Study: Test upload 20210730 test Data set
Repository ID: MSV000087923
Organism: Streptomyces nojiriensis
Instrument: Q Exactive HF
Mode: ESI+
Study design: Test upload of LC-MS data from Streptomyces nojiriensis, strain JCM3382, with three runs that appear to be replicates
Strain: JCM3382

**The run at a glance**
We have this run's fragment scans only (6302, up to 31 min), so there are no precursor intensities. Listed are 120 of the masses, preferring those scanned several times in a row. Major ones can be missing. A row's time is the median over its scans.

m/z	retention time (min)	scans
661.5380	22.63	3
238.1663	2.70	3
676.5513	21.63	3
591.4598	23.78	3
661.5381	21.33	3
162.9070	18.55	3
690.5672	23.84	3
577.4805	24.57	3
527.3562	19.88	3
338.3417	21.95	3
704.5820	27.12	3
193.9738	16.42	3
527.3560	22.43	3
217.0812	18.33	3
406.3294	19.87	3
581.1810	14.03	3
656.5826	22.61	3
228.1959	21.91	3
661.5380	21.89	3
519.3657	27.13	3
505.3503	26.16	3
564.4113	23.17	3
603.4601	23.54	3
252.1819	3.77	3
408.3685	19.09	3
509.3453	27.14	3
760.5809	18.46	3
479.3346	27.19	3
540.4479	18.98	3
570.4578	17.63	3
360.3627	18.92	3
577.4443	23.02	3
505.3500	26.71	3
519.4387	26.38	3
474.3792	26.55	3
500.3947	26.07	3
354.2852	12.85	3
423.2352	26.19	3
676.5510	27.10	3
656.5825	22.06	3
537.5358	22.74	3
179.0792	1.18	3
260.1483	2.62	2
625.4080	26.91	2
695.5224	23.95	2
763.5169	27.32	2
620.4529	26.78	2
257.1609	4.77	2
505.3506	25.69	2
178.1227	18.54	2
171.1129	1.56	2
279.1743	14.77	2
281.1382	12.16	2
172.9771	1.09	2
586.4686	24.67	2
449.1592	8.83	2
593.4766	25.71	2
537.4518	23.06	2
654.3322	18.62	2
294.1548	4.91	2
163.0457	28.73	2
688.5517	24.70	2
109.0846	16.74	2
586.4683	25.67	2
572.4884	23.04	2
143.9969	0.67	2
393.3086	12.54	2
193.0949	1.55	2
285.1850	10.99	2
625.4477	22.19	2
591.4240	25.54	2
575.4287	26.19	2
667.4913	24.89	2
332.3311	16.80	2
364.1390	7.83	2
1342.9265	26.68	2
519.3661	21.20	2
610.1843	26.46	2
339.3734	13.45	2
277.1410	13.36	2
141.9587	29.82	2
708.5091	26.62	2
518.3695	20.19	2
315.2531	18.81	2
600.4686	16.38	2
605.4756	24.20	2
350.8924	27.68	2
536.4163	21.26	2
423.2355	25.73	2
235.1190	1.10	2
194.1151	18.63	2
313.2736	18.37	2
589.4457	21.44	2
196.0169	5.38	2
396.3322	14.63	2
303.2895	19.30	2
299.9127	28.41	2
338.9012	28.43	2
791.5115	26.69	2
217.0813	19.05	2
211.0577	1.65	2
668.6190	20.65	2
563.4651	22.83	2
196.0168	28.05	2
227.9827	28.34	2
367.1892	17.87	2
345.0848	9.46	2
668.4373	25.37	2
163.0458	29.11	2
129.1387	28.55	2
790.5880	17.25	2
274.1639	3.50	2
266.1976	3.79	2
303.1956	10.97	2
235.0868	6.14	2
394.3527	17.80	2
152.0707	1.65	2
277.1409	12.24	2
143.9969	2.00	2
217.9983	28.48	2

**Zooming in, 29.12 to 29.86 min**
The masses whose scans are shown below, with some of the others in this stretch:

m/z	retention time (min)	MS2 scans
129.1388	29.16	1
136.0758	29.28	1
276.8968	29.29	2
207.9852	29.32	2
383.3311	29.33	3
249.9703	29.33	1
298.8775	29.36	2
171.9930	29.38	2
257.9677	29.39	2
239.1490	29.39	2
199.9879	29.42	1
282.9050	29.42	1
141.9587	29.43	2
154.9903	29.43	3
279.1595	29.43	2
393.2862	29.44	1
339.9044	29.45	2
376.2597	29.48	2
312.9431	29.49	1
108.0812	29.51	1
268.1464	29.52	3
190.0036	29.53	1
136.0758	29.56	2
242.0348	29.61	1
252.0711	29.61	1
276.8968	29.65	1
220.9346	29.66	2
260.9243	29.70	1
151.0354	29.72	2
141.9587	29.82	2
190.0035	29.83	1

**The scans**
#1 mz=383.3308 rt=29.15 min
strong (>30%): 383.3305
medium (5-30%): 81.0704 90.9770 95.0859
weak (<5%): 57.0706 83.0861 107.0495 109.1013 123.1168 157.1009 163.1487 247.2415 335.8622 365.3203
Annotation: Ion formula C27H43O+; adduct and structure open. Likely class: Steroids and steroid derivatives.
Fragment ions:
m/z 57.0706 C4H9+
m/z 81.0704 C6H9+
m/z 83.0861 C6H11+
m/z 95.0859 C7H11+
m/z 107.0495 C7H7O+
m/z 109.1013 C8H13+
m/z 123.1168 C9H15+
m/z 157.1009 C12H13+
m/z 163.1487 C12H19+
m/z 365.3203 C27H41+ (H2O lost)
m/z 383.3305 C27H43O+ (precursor)
Possible structures for C27H42O [M+H]+ (probability):
3,5-cholestadien-7-one, CC(C)CCCC(C)C1CCC2C3C(=O)C=C4C=CCCC4(C)C3CCC12C: 0.26
CC(C)CCCC(C)C1CCC2C3=CC=C4CC(=O)CCC4(C)C3CCC21C: 0.20
other: 0.54

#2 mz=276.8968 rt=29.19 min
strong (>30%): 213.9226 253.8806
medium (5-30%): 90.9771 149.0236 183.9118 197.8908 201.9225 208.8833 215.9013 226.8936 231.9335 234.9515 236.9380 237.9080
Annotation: Likely inorganic or metal-containing ion.

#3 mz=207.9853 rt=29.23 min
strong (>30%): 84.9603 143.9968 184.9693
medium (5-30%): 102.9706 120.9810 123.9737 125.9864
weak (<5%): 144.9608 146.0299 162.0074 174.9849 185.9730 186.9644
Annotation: Likely inorganic or metal-containing ion.

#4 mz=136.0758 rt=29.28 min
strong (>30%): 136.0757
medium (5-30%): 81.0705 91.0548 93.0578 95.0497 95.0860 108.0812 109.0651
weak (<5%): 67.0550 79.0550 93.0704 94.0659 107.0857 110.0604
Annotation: Ion formula C8H10NO+; adduct and structure open.
Fragment ions:
m/z 67.0550 C5H7+ (C3H3NO lost)
m/z 79.0550 C6H7+ (C2H3NO lost)
m/z 81.0705 C6H9+ (C2HNO lost)
m/z 91.0548 C7H7+ (CH3NO lost)
m/z 93.0704 C7H9+ (HNCO lost)
m/z 94.0659 C6H8N+ (C2H2O lost)
m/z 95.0497 C6H7O+ (C2H3N lost)
m/z 108.0812 C7H10N+ (CO lost)
m/z 109.0651 C7H9O+ (HCN lost)
m/z 110.0604 C6H8NO+ (C2H2 lost)
m/z 136.0757 C8H10NO+ (precursor)

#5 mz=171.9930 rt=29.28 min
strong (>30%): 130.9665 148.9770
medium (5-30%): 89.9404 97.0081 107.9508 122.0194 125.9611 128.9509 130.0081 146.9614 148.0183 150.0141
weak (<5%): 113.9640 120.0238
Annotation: Likely inorganic or metal-containing ion.

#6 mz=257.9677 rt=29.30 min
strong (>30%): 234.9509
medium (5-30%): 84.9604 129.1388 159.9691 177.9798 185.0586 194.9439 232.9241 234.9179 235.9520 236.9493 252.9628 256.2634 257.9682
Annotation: Likely inorganic or metal-containing ion.

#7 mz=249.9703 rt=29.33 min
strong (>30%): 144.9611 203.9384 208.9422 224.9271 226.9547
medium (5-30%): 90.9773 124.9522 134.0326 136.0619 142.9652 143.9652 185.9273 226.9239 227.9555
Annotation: Likely inorganic or metal-containing ion.

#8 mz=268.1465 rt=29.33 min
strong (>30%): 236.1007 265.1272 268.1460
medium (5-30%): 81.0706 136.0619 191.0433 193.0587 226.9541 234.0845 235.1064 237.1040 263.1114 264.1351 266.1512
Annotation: Not annotated.

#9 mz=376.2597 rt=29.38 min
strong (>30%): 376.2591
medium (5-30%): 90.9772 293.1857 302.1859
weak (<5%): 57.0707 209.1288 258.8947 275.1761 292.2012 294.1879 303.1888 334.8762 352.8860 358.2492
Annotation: Ion formula C21H34N3O3+; adduct and structure open.

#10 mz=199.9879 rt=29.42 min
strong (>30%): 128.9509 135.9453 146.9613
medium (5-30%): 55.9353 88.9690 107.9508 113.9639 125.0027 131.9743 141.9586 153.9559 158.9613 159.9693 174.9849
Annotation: Likely inorganic or metal-containing ion.

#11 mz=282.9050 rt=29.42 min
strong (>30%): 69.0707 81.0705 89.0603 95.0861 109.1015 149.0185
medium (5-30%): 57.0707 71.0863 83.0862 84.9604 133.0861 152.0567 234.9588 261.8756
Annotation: By mass alone: 81.0705 C6H9+.

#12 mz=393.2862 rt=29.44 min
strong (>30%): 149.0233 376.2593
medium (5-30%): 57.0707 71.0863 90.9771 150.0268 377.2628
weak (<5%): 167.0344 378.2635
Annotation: Best ion formula, uncertain: C21H37N4O3+.
Fragment ions:
m/z 57.0707 C4H9+
m/z 71.0863 C5H11+
m/z 149.0233 C8H5O3+
m/z 376.2593 C21H34N3O3+ (NH3 lost)
Possible structures for C21H33N3O3 [M+NH4]+ (probability):
CC(C)(C)C(=O)Nc1cc(NC(=O)C(C)(C)C)cc(NC(=O)C(C)(C)C)c1: 0.25
other: 0.75

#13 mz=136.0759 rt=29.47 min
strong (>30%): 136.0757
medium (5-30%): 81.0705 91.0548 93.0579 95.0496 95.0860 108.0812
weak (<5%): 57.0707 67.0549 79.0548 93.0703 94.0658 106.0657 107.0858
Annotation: Ion formula C8H10NO+; adduct and structure open.
Fragment ions:
m/z 67.0549 C5H7+ (C3H3NO lost)
m/z 79.0548 C6H7+ (C2H3NO lost)
m/z 81.0705 C6H9+ (C2HNO lost)
m/z 91.0548 C7H7+ (CH3NO lost)
m/z 93.0579 C6H7N+•
m/z 93.0703 C7H9+ (HNCO lost)
m/z 94.0658 C6H8N+ (C2H2O lost)
m/z 95.0496 C6H7O+ (C2H3N lost)
m/z 106.0657 C7H8N+ (CH2O lost)
m/z 108.0812 C7H10N+ (CO lost)
m/z 136.0757 C8H10NO+ (precursor)

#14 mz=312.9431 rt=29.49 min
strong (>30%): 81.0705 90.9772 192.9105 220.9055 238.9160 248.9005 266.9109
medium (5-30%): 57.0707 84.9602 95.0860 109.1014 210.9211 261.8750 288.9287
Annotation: Likely inorganic or metal-containing ion.

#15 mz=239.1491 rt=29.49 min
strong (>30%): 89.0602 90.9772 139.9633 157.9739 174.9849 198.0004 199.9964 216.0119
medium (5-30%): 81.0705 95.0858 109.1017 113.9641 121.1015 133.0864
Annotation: [M+H]+ of C10H22O6; probably pentaethylene glycol, OCCOCCOCCOCCOCCO or a near isomer. Much of the strong signal is not assigned to this ion.

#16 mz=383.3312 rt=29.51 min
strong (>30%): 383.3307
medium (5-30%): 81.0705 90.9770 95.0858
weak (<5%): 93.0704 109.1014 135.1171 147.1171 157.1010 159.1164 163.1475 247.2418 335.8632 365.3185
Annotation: C27H43O+; most likely C27H42O as [M+H]+. No structure assigned. Likely class: Steroids and steroid derivatives.
Fragment ions:
m/z 81.0705 C6H9+
m/z 93.0704 C7H9+
m/z 95.0858 C7H11+
m/z 109.1014 C8H13+
m/z 135.1171 C10H15+
m/z 147.1171 C11H15+
m/z 157.1010 C12H13+
m/z 159.1164 C12H15+
m/z 163.1475 C12H19+
m/z 247.2418 C18H31+
m/z 383.3307 C27H43O+ (precursor)
Possible structures for C27H42O [M+H]+ (probability):
3,5-cholestadien-7-one, CC(C)CCCC(C)C1CCC2C3C(=O)C=C4C=CCCC4(C)C3CCC12C: 0.31
CC(C)CCCC(C)C1CCC2C3=CC=C4CC(=O)CCC4(C)C3CCC21C: 0.15
CC(C)CCCC(C)C1CCC2C3C(C=O)=C4C=CCCC4(C)C3CCC12C: 0.06
other: 0.48

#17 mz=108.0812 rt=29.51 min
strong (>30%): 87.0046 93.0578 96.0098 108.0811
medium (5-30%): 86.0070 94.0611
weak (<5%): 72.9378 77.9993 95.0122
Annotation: Ion formula C7H10N+; adduct and structure open. Much of the strong signal is not assigned to this ion.

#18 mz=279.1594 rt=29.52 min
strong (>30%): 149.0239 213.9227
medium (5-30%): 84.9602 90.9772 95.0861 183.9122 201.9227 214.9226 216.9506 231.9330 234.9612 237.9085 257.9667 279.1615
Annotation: Best ion formula, uncertain: C16H23O4+. This spectrum alone may not be enough to confirm it. Much of the strong signal is not assigned to this ion.

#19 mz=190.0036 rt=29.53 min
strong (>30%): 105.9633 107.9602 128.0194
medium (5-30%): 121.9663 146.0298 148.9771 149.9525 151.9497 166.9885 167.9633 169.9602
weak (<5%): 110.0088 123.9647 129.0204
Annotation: Likely inorganic or metal-containing ion.

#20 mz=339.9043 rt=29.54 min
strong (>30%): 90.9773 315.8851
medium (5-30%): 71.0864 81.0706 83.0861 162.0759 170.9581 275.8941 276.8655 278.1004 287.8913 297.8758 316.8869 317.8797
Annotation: Likely inorganic or metal-containing ion.

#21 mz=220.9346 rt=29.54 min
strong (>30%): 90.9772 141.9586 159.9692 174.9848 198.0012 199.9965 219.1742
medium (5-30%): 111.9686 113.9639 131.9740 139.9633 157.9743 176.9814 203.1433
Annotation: Unknown.

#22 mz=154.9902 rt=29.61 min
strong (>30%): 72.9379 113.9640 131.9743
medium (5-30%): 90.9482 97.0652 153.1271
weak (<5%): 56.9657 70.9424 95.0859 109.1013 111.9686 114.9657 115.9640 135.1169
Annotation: Likely inorganic or metal-containing ion.

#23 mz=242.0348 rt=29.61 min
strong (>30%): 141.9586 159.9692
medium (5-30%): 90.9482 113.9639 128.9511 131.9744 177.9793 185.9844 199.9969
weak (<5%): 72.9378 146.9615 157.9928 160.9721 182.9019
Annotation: Likely inorganic or metal-containing ion.

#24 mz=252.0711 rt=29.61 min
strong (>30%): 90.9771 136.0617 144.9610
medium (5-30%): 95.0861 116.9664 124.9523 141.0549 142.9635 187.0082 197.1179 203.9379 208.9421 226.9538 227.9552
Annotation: By mass alone: 141.0549 C7H9O3+, 136.0617 C5H6N5+, 95.0861 C7H11+. Often a marker: 136.0617 (protonated adenine); isomers are possible.

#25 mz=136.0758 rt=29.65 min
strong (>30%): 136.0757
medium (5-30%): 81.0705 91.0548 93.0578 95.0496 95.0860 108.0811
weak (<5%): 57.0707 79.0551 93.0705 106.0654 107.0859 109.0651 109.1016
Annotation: Ion formula C8H10NO+; adduct and structure open.
Fragment ions:
m/z 79.0551 C6H7+ (C2H3NO lost)
m/z 81.0705 C6H9+ (C2HNO lost)
m/z 91.0548 C7H7+ (CH3NO lost)
m/z 93.0578 C6H7N+•
m/z 93.0705 C7H9+ (HNCO lost)
m/z 95.0496 C6H7O+ (C2H3N lost)
m/z 106.0654 C7H8N+ (CH2O lost)
m/z 108.0811 C7H10N+ (CO lost)
m/z 109.0651 C7H9O+ (HCN lost)
m/z 136.0757 C8H10NO+ (precursor)

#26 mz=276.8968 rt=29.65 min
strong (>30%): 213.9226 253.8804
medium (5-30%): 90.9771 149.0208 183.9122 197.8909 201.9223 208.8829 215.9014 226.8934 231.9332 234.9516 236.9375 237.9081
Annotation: Likely inorganic or metal-containing ion.

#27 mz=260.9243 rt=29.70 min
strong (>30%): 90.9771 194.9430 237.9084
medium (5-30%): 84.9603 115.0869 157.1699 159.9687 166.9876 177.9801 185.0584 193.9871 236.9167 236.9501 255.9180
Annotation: Likely inorganic or metal-containing ion.

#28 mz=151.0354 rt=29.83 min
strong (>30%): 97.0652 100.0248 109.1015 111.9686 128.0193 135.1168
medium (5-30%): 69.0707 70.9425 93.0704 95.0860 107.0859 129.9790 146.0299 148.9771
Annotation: No annotation.

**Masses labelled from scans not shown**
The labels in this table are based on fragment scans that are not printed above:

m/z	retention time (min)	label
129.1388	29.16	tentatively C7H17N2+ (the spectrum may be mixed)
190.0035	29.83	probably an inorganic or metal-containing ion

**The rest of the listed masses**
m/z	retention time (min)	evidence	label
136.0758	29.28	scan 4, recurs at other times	C8H10NO+ (perhaps background, or a peak's tail)
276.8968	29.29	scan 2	probably an inorganic or metal-containing ion
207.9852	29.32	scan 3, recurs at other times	probably an inorganic or metal-containing ion (perhaps background, or a peak's tail)
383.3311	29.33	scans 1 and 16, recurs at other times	probably C27H42O [M+H]+ (perhaps background, or a peak's tail)
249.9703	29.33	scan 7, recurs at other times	probably an inorganic or metal-containing ion (perhaps background, or a peak's tail)
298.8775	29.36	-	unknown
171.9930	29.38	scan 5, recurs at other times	probably an inorganic or metal-containing ion (perhaps background, or a peak's tail)
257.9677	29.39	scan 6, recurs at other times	probably an inorganic or metal-containing ion (perhaps background, or a peak's tail)
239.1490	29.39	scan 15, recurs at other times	likely pentaethylene glycol or an isomer, C10H22O6 [M+H]+ (the spectrum may be mixed), usually a lab contaminant (perhaps background, or a peak's tail)
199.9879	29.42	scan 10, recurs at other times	probably an inorganic or metal-containing ion (perhaps background, or a peak's tail)
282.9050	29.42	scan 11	unknown
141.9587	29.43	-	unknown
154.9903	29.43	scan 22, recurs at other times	probably an inorganic or metal-containing ion (perhaps background, or a peak's tail)
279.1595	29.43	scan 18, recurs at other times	tentatively C16H23O4+ (the spectrum may be mixed) (perhaps background, or a peak's tail)
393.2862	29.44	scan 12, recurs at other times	tentatively C21H37N4O3+ (perhaps background, or a peak's tail)
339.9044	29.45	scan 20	probably an inorganic or metal-containing ion
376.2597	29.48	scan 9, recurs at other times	probably C21H34N3O3+ (perhaps background, or a peak's tail)
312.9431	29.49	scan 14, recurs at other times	probably an inorganic or metal-containing ion (perhaps background, or a peak's tail)
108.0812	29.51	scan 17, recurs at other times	probably C7H10N+ (the spectrum may be mixed) (perhaps background, or a peak's tail)
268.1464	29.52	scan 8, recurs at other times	unknown (perhaps background, or a peak's tail)
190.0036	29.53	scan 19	probably an inorganic or metal-containing ion
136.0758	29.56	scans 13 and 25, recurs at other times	C8H10NO+ (perhaps background, or a peak's tail)
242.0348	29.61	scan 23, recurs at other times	probably an inorganic or metal-containing ion (perhaps background, or a peak's tail)
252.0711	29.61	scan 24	unknown
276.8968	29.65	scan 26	probably an inorganic or metal-containing ion
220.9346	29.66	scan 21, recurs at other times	unknown (perhaps background, or a peak's tail)
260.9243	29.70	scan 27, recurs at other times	probably an inorganic or metal-containing ion (perhaps background, or a peak's tail)
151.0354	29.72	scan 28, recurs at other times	unknown (perhaps background, or a peak's tail)
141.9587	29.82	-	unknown